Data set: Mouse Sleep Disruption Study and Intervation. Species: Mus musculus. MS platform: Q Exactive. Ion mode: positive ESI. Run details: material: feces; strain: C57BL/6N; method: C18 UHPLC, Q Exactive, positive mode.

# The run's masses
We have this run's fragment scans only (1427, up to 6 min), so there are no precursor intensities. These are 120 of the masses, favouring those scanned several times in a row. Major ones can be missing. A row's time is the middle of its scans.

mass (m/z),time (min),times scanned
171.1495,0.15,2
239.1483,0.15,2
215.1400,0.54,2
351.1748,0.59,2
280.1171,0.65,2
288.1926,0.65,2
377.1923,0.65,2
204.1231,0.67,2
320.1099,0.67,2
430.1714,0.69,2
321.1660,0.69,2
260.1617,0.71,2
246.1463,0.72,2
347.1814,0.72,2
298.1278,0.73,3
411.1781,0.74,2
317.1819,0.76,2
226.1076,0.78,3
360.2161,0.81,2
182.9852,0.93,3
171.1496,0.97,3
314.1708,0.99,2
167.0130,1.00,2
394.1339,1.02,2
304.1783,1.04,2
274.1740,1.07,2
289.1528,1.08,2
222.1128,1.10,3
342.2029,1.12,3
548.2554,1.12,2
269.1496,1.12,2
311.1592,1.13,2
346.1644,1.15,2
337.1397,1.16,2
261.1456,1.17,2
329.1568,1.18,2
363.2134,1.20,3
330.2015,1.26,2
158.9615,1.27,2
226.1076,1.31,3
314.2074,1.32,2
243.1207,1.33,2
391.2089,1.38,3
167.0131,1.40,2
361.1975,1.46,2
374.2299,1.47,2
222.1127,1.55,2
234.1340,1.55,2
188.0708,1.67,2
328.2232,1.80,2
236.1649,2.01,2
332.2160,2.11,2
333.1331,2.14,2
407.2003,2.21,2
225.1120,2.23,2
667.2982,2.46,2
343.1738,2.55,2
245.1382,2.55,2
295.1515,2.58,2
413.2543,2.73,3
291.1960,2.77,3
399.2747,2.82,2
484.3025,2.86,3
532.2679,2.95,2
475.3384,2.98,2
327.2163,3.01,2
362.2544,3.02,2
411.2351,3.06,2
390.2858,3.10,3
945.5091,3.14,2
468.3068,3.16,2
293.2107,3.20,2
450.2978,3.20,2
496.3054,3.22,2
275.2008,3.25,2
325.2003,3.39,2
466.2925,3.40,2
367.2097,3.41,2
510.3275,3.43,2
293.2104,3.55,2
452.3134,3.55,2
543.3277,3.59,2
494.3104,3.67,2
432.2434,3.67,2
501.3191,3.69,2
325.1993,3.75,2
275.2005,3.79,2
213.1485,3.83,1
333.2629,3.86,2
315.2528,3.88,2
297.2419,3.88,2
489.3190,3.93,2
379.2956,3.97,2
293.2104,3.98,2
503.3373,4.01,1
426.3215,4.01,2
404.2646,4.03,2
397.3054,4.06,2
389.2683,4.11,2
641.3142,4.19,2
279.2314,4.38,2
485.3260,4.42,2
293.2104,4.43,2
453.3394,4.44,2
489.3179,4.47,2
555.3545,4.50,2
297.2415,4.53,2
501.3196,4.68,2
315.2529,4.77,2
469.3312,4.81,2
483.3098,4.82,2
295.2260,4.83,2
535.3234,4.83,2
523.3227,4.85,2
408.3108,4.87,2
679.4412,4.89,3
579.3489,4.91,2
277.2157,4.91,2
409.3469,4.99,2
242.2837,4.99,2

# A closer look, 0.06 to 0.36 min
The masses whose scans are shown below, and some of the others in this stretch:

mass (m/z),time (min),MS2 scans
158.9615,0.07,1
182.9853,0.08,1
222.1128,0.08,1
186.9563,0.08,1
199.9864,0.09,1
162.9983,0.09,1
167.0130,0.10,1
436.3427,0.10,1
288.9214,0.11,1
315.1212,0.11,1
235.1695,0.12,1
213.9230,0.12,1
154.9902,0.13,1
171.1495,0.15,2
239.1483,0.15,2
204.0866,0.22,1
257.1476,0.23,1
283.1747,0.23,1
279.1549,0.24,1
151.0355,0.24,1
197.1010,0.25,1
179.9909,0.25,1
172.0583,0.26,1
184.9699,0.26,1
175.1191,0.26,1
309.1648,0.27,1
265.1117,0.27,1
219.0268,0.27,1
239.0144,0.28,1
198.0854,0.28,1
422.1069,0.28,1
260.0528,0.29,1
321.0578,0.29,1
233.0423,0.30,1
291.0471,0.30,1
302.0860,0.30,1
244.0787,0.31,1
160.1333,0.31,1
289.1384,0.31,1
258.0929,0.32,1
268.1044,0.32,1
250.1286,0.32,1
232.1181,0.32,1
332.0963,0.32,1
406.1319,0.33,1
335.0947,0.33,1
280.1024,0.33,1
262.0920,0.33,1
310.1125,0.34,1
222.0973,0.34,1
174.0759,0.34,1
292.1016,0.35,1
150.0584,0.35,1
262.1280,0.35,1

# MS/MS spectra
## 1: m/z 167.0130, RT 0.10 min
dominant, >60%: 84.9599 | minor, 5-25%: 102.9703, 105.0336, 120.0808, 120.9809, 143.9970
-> Probably not a sample metabolite as such: calcium adduct ion, CaC5H7N2O2+.

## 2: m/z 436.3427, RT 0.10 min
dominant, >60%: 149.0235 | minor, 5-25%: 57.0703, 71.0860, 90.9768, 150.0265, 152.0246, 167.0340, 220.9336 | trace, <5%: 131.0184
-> Likely formula C26H42O4 ([M+NH4]+, ion C26H46NO4+).
Fragment ions: m/z 57.0703 C4H9+ | m/z 71.0860 C5H11+ | m/z 149.0235 C8H5O3+ | m/z 167.0340 C8H7O4+
Chance of each structure for C26H42O4 [M+NH4]+: Dinonyl phthalate, CCCCCCCCCOC(=O)c1ccccc1C(=O)OCCCCCCCCC: 0.11 | Octyl decyl phthalate, CCCCCCCCCCOC(=O)c1ccccc1C(=O)OCCCCCCCC: 0.05 | 1-O-heptyl 2-O-undecyl benzene-1,2-dicarboxylate, CCCCCCCCCCCOC(=O)c1ccccc1C(=O)OCCCCCCC: 0.04 | bis(2-ethylheptyl) benzene-1,2-dicarboxylate, CCCCCC(CC)COC(=O)c1ccccc1C(=O)OCC(CC)CCCCC: 0.03 | none of these: 0.77

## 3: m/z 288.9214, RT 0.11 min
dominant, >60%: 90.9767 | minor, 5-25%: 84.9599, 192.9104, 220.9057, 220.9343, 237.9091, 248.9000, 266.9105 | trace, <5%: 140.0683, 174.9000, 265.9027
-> Reads as inorganic or metal-containing ion.

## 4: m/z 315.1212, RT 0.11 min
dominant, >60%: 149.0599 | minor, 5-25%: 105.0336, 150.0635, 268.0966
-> [M+H]+ of C18H18O5, probably Diethylene glycol dibenzoate, O=C(OCCOCCOC(=O)c1ccccc1)c1ccccc1.
Fragment ions: m/z 105.0336 C7H5O+ benzoyl | m/z 149.0599 C9H9O2+ (piece *CCOC(=O)c1ccccc1)
Chance of each structure for C18H18O5 [M+H]+: Diethylene glycol dibenzoate, O=C(OCCOCCOC(=O)c1ccccc1)c1ccccc1: 0.84 | none of these: 0.16

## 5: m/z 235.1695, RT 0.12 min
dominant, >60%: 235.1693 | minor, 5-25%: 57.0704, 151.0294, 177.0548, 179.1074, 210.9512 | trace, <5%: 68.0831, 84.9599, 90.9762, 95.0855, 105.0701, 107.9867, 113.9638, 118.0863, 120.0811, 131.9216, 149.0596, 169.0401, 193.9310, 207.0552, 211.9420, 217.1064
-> Precursor loses C4H8 to 179.1074. Low-mass fragments fit 105.0701 C8H9+, 95.0855 C7H11+, 57.0704 C4H9+.

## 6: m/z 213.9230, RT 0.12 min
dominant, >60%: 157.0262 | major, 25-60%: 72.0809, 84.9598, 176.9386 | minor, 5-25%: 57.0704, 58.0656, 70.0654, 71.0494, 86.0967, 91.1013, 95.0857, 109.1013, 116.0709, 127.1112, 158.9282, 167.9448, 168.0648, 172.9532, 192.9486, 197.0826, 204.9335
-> Reads as inorganic or metal-containing ion. This scan alone may not settle the call.

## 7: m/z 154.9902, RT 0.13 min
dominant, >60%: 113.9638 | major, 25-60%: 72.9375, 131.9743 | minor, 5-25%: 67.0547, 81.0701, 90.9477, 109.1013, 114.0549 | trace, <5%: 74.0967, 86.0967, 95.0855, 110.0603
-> Reads as inorganic or metal-containing ion.

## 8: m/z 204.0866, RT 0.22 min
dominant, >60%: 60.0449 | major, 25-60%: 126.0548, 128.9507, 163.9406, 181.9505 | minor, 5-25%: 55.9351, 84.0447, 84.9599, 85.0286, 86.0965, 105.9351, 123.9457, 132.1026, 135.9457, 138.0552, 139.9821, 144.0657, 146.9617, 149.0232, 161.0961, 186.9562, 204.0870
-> Tentatively N-acetylglucosamine, CC(=O)NC1C(O)OC(CO)C(O)C1O or a related isomer (C8H15NO6, [M+H-H2O]+).
Fragment ions: m/z 60.0449 C2H6NO+ | m/z 84.0447 C4H6NO+ | m/z 85.0286 C4H5O2+ | m/z 86.0965 C5H12N+ | m/z 126.0548 C6H8NO2+ (C2H6O3 lost) | m/z 132.1026 C6H14NO2+ (C2O3 lost) | m/z 138.0552 C7H8NO2+ | m/z 144.0657 C6H10NO3+ (C2H4O2 lost) | m/z 204.0870 C8H14NO5+ (precursor)
Chance of each structure: N-acetylglucosamine, CC(=O)NC1C(O)OC(CO)C(O)C1O as [M+H-H2O]+: 0.20 | N-Acetyl-glucopyranosylamine, CC(=O)NC1OC(CO)C(O)C(O)C1O as [M+H-H2O]+: 0.08 | CC1=NC2C(O1)OC(CO)C(O)C2O as [M+H]+: 0.06 | N-Acetyl-D-Mannosamine, CC(=O)NC(C=O)C(O)C(O)C(O)CO as [M+H-H2O]+: 0.04 | none of these: 0.62

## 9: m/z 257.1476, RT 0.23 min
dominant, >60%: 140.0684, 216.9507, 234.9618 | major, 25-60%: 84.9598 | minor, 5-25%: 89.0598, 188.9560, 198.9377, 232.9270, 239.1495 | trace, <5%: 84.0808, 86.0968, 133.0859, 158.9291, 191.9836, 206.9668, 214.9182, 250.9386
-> Composition C10H22N2NaO4+; not identified further. This scan alone may not settle the call. Much of the strong signal is not assigned to this ion.

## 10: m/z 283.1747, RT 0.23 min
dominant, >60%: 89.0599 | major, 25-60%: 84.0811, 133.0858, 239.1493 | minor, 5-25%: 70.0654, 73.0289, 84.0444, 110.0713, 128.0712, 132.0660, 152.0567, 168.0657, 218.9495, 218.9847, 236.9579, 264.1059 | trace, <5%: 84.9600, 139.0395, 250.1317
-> Low-mass fragments fit 168.0657 C8H10NO3+, 132.0660 C5H10NO3+, 128.0712 C6H10NO2+, 110.0713 C5H8N3+, 89.0599 C4H9O2+, 84.0811 C5H10N+, 84.0444 C4H6NO+, 73.0289 C3H5O2+, 70.0654 C4H8N+. Possible markers: 89.0599 (polyethylene glycol unit), 84.0811 (lysine or pipecolate immonium).

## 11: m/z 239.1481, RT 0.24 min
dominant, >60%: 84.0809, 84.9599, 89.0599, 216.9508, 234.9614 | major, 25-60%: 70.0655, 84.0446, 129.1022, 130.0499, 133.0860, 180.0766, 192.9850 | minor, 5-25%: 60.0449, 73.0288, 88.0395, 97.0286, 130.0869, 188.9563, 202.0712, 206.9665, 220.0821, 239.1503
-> Low-mass fragments fit 130.0869 C6H12NO2+, 89.0599 C4H9O2+, 88.0395 C3H6NO2+, 84.0809 C5H10N+, 84.0446 C4H6NO+, 70.0655 C4H8N+, 60.0449 C2H6NO+. Possible markers: 89.0599 (polyethylene glycol unit), 84.0809 (lysine or pipecolate immonium), 84.0446 (glutamate or glutamine fragment).

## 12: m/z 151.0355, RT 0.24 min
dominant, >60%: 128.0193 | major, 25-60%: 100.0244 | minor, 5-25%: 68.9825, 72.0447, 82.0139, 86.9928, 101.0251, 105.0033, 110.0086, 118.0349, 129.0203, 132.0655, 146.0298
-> Probably not a sample metabolite as such: magnesium adduct ion, MgC5H7N2O2+.

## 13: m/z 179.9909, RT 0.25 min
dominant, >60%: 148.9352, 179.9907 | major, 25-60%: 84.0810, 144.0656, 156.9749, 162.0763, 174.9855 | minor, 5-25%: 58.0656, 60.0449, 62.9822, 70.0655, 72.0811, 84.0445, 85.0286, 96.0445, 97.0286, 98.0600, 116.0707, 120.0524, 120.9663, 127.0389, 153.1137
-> Ion formula probably C5H3NNaO5+. May be an in-source fragment. Much of the strong signal is not assigned to this ion.

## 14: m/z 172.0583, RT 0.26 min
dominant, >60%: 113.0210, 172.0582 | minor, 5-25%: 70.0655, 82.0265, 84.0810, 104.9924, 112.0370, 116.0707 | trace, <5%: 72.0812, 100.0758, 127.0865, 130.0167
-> Likely formula C5H11NO4 ([M+Na]+, ion C5H11NNaO4+). Likely class: Organooxygen compounds.
Fragment ions: m/z 70.0655 C4H8N+ | m/z 82.0265 C2H5NNaO+ (C3H6O3 lost) | m/z 112.0370 C3H7NNaO2+ (C2H4O2 lost) | m/z 113.0210 C3H6NaO3+ (C2H5NO lost) | m/z 172.0582 C5H11NNaO4+ (precursor)
Chance of each structure for C5H11NO4 [M+Na]+: 3-amino-5-(hydroxymethyl)oxolane-2,4-diol, NC1C(O)OC(CO)C1O: 0.08 | beta-lyxofuranosylamine, NC1OC(CO)C(O)C1O: 0.06 | 4-amino-4-deoxy-arabinopyranose, NC1COC(O)C(O)C1O: 0.03 | none of these: 0.83

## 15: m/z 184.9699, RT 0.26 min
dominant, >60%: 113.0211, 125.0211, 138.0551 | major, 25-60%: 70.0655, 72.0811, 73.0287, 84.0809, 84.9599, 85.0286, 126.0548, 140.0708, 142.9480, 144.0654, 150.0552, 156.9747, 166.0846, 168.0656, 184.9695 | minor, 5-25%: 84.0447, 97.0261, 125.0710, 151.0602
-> Precursor loses CO to 156.9747.

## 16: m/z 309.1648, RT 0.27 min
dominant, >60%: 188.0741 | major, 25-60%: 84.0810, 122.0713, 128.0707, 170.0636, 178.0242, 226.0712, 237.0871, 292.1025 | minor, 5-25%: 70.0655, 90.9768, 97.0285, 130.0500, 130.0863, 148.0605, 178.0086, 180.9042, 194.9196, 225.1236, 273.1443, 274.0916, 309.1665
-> Ion formula probably C12H25N2O7+. This scan alone may not settle the call. Much of the strong signal is not assigned to this ion.

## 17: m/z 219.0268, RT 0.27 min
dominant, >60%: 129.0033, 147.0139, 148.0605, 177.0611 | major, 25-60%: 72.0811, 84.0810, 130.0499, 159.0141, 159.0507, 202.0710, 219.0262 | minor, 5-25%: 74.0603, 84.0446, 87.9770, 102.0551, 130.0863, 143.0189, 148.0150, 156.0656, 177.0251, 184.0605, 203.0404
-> Low-mass fragments fit 130.0499 C5H8NO3+, 102.0551 C4H8NO2+, 84.0446 C4H6NO+, 74.0603 C3H8NO+. Possible markers: 84.0446 (glutamate or glutamine fragment).

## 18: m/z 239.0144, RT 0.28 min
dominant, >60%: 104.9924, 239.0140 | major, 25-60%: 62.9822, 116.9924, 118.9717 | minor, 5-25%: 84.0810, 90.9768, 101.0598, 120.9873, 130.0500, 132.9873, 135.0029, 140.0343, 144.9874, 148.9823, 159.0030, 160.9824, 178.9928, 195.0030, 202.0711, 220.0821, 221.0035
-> Precursor loses H2O to 221.0035, C2H4O2 to 178.9928, C6H8O6 to 62.9822.

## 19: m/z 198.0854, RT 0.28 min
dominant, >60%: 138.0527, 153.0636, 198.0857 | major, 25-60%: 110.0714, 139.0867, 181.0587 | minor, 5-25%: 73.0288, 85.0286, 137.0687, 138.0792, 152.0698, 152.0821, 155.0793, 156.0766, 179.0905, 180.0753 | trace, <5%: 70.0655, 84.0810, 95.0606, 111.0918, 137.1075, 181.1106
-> [M+Na]+ of C6H13N3O3, probably Citrulline, NC(=O)NCCCC(N)C(=O)O.
Fragment ions: m/z 70.0655 C4H8N+ | m/z 73.0288 C3H5O2+ | m/z 84.0810 C5H10N+ | m/z 85.0286 C4H5O2+ | m/z 95.0606 C5H7N2+ | m/z 110.0714 C5H8N3+ | m/z 111.0918 C6H11N2+ (H2NNaO3 lost) | m/z 137.0687 C5H10N2NaO+ (CH3NO2 lost) | m/z 138.0527 C5H9NNaO2+ (CH4N2O lost) | m/z 153.0636 C5H10N2NaO2+ (CH3NO lost) | m/z 155.0793 C5H12N2NaO2+ (HNCO lost) | m/z 156.0766 C6H10N3O2+ | m/z 180.0753 C6H11N3NaO2+ (H2O lost) | m/z 181.0587 C6H10N2NaO3+ (NH3 lost) | m/z 198.0857 C6H13N3NaO3+ (precursor)
Chance of each structure for C6H13N3O3 [M+Na]+: Citrulline, NC(=O)NCCCC(N)C(=O)O: 0.79 | none of these: 0.21

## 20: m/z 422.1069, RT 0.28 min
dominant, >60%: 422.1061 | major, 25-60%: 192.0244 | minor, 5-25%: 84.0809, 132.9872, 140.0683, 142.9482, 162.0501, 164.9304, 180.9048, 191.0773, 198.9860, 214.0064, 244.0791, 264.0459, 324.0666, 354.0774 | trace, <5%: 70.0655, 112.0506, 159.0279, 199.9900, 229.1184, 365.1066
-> Low-mass fragments fit 112.0506 C4H6N3O+, 84.0809 C5H10N+, 70.0655 C4H8N+.

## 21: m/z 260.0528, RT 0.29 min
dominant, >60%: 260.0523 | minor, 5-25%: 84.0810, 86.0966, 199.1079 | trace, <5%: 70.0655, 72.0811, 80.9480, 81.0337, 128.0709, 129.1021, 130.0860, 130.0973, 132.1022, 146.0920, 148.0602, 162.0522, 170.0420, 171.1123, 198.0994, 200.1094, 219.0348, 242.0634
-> Ion formula probably C6H15NO8P+. The call may need more than this one scan.
Fragment ions: m/z 70.0655 C4H8N+ | m/z 72.0811 C4H10N+ | m/z 81.0337 C5H5O+ | m/z 84.0810 C5H10N+ | m/z 86.0966 C5H12N+ | m/z 128.0709 C6H10NO2+ | m/z 130.0860 C6H12NO2+ | m/z 148.0602 C5H10NO4+ | m/z 260.0523 C6H15NO8P+ (precursor)
Chance of each structure for C6H14NO8P [M+H]+: glycero-3-phosphoserine, NC(COP(=O)(O)OCC(O)CO)C(=O)O: 0.46 | none of these: 0.54

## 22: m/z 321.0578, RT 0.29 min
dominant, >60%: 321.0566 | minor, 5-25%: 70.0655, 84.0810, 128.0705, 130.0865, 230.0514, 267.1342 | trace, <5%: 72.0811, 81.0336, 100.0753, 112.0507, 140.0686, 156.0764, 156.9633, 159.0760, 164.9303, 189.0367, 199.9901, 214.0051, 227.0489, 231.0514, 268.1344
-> Low-mass fragments fit 159.0760 C6H11N2O3+, 156.0764 C6H10N3O2+, 130.0865 C6H12NO2+, 84.0810 C5H10N+, 81.0336 C5H5O+, 72.0811 C4H10N+, 70.0655 C4H8N+. Possible markers: 84.0810 (lysine or pipecolate immonium), 70.0655 (proline immonium).

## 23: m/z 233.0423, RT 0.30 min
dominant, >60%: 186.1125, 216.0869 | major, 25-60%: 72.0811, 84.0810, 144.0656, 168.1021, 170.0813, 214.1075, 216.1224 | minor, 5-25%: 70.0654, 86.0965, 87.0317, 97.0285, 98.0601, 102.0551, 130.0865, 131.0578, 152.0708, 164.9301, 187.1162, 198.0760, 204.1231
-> Low-mass fragments fit 144.0656 C6H10NO3+, 102.0551 C4H8NO2+, 98.0601 C5H8NO+, 97.0285 C5H5O2+, 84.0810 C5H10N+, 72.0811 C4H10N+, 70.0654 C4H8N+. Possible markers: 84.0810 (lysine or pipecolate immonium).

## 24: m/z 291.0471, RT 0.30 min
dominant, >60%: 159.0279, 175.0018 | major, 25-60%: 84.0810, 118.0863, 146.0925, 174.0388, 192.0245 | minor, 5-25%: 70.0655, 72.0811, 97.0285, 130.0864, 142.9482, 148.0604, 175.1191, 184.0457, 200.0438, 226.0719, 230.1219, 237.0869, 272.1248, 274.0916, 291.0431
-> Low-mass fragments fit 130.0864 C6H12NO2+, 97.0285 C5H5O2+, 84.0810 C5H10N+, 72.0811 C4H10N+, 70.0655 C4H8N+. Possible markers: 84.0810 (lysine or pipecolate immonium), 70.0655 (proline immonium).

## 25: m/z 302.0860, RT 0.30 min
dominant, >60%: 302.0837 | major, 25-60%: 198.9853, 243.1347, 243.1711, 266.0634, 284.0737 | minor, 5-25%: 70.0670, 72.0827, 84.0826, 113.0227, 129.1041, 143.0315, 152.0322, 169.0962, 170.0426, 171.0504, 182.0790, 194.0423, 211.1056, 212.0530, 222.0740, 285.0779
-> Likely formula C10H17NO8 ([M+Na]+, ion C10H17NNaO8+).
Fragment ions: m/z 113.0227 C5H5O3+ | m/z 143.0315 C4H8NaO4+ | m/z 152.0322 C5H7NNaO3+ | m/z 170.0426 C5H9NNaO4+ | m/z 171.0504 C4H11O7+ | m/z 182.0790 C7H13NNaO3+ | m/z 194.0423 C7H9NNaO4+ | m/z 198.9853 C5H4NaO7+ | m/z 212.0530 C7H11NNaO5+ (C3H6O3 lost) | m/z 222.0740 C9H13NNaO4+ (CH4O4 lost) | m/z 284.0737 C10H15NNaO7+ (H2O lost) | m/z 302.0837 C10H17NNaO8+ (precursor)
Chance of each structure for C10H17NO8 [M+Na]+: CC(=O)NC1C(O)CC(O)(C(=O)O)OC1C(O)CO: 0.33 | none of these: 0.67

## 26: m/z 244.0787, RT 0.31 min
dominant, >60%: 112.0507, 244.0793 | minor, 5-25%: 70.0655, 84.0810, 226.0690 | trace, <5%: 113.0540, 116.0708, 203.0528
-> Likely formula C8H15NO6 ([M+Na]+, ion C8H15NNaO6+).

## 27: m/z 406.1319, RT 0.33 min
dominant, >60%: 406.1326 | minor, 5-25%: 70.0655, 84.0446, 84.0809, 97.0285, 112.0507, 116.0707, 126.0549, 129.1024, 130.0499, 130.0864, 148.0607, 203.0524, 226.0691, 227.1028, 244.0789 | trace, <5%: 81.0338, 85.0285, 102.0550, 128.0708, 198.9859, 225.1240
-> Likely Gal.beta.1-4GlcNAc, CC(=O)NC1C(O)OC(CO)C(OC2OC(CO)C(O)C(O)C2O)C1O or a close isomer (C14H25NO11, [M+Na]+). Likely class: Organooxygen compounds.
Fragment ions: m/z 70.0655 C4H8N+ | m/z 81.0338 C5H5O+ | m/z 84.0446 C4H6NO+ | m/z 84.0809 C5H10N+ | m/z 85.0285 C4H5O2+ | m/z 97.0285 C5H5O2+ | m/z 102.0550 C4H8NO2+ | m/z 116.0707 C5H10NO2+ | m/z 126.0549 C6H8NO2+ | m/z 128.0708 C6H10NO2+ | m/z 130.0499 C5H8NO3+ | m/z 130.0864 C6H12NO2+ | m/z 148.0607 C5H10NO4+ | m/z 198.9859 C5H4NaO7+ | m/z 203.0524 C6H12NaO6+ | m/z 226.0691 C8H13NNaO5+ | m/z 244.0789 C8H15NNaO6+ | m/z 406.1326 C14H25NNaO11+ (precursor)

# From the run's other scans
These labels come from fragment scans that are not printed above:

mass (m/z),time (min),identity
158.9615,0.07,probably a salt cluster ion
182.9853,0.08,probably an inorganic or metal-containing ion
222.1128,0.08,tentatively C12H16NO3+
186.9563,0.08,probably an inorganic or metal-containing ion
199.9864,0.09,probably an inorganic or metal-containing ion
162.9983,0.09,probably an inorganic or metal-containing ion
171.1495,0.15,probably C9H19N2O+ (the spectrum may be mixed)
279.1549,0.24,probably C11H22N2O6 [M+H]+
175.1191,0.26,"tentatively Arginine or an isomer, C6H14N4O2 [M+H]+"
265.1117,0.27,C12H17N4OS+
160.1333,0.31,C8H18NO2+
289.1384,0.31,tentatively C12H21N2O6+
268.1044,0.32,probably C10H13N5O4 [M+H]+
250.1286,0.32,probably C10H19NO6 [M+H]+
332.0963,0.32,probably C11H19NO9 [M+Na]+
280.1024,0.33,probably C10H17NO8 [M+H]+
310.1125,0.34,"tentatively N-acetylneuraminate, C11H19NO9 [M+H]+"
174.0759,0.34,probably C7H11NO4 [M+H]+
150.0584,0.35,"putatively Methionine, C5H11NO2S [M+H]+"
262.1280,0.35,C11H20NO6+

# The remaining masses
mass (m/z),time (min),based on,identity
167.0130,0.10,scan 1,probably a calcium adduct ion
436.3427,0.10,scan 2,probably C26H42O4 [M+NH4]+
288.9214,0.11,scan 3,probably an inorganic or metal-containing ion
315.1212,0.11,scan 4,"likely Diethylene glycol dibenzoate, C18H18O5 [M+H]+, usually a lab contaminant"
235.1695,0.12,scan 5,unassigned
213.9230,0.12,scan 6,probably an inorganic or metal-containing ion
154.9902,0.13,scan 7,probably an inorganic or metal-containing ion
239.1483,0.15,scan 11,unassigned
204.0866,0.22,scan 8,"tentatively N-acetylglucosamine or an isomer, C8H15NO6 [M+H-H2O]+"
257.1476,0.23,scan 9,probably C10H22N2NaO4+ (the spectrum may be mixed)
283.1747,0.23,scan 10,unassigned
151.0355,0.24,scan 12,probably a magnesium adduct ion
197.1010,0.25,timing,probably [M+Na]+ of the molecule that gives 175.1191 (tentatively Arginine or an isomer)
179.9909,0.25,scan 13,tentatively C5H3NNaO5+ (the spectrum may be mixed)
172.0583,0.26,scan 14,probably C5H11NO4 [M+Na]+
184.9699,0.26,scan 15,unassigned
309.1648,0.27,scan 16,tentatively C12H25N2O7+ (the spectrum may be mixed)
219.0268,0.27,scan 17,unassigned
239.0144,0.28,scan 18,unassigned
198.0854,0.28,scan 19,"likely Citrulline, C6H13N3O3 [M+Na]+"
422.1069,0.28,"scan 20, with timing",probably [M+K]+ of the molecule that gives 406.1319 (likely Gal.beta.1-4GlcNAc or an isomer)
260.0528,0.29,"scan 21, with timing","tentatively C6H15NO8P+, though it may just be [M+K]+ of the molecule that gives 244.0787 (C8H15NO6)"
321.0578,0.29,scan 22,unassigned
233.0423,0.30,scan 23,unassigned
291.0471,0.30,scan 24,unassigned
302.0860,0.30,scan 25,probably C10H17NO8 [M+Na]+
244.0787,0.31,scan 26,probably C8H15NO6 [M+Na]+
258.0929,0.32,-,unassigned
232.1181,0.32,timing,probably [M+H-H2O]+ of the molecule that gives 250.1286 (C10H19NO6)
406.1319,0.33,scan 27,"likely Gal.beta.1-4GlcNAc or an isomer, C14H25NO11 [M+Na]+"
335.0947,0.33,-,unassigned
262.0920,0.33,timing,probably [M+H-H2O]+ of the molecule that gives 280.1024 (C10H17NO8)
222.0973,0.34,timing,probably [M+H]+ of the molecule that gives 244.0787 (C8H15NO6)
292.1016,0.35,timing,probably [M+H-H2O]+ of the molecule that gives 310.1125 (tentatively N-acetylneuraminate)

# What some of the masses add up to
- At 0.26 min, 2 masses probably come from one molecule, tentatively Arginine or an isomer (C6H14N4O2): 175.1191 [M+H]+ and 197.1010 [M+Na]+.
- At 0.31 min, 2 masses probably come from one molecule, C8H15NO6: 244.0787 [M+Na]+ and 222.0973 [M+H]+.
- At 0.32 min, 2 masses probably come from one molecule, C10H19NO6: 250.1286 [M+H]+ and 232.1181 [M+H-H2O]+.
- At 0.33 min, 2 masses probably come from one molecule, likely Gal.beta.1-4GlcNAc or an isomer (C14H25NO11): 406.1319 [M+Na]+ and 422.1069 [M+K]+.
- At 0.33 min, 2 masses probably come from one molecule, C10H17NO8: 280.1024 [M+H]+ and 262.0920 [M+H-H2O]+.
- At 0.34 min, 2 masses probably come from one molecule, tentatively N-acetylneuraminate (C11H19NO9): 310.1125 [M+H]+ and 292.1016 [M+H-H2O]+.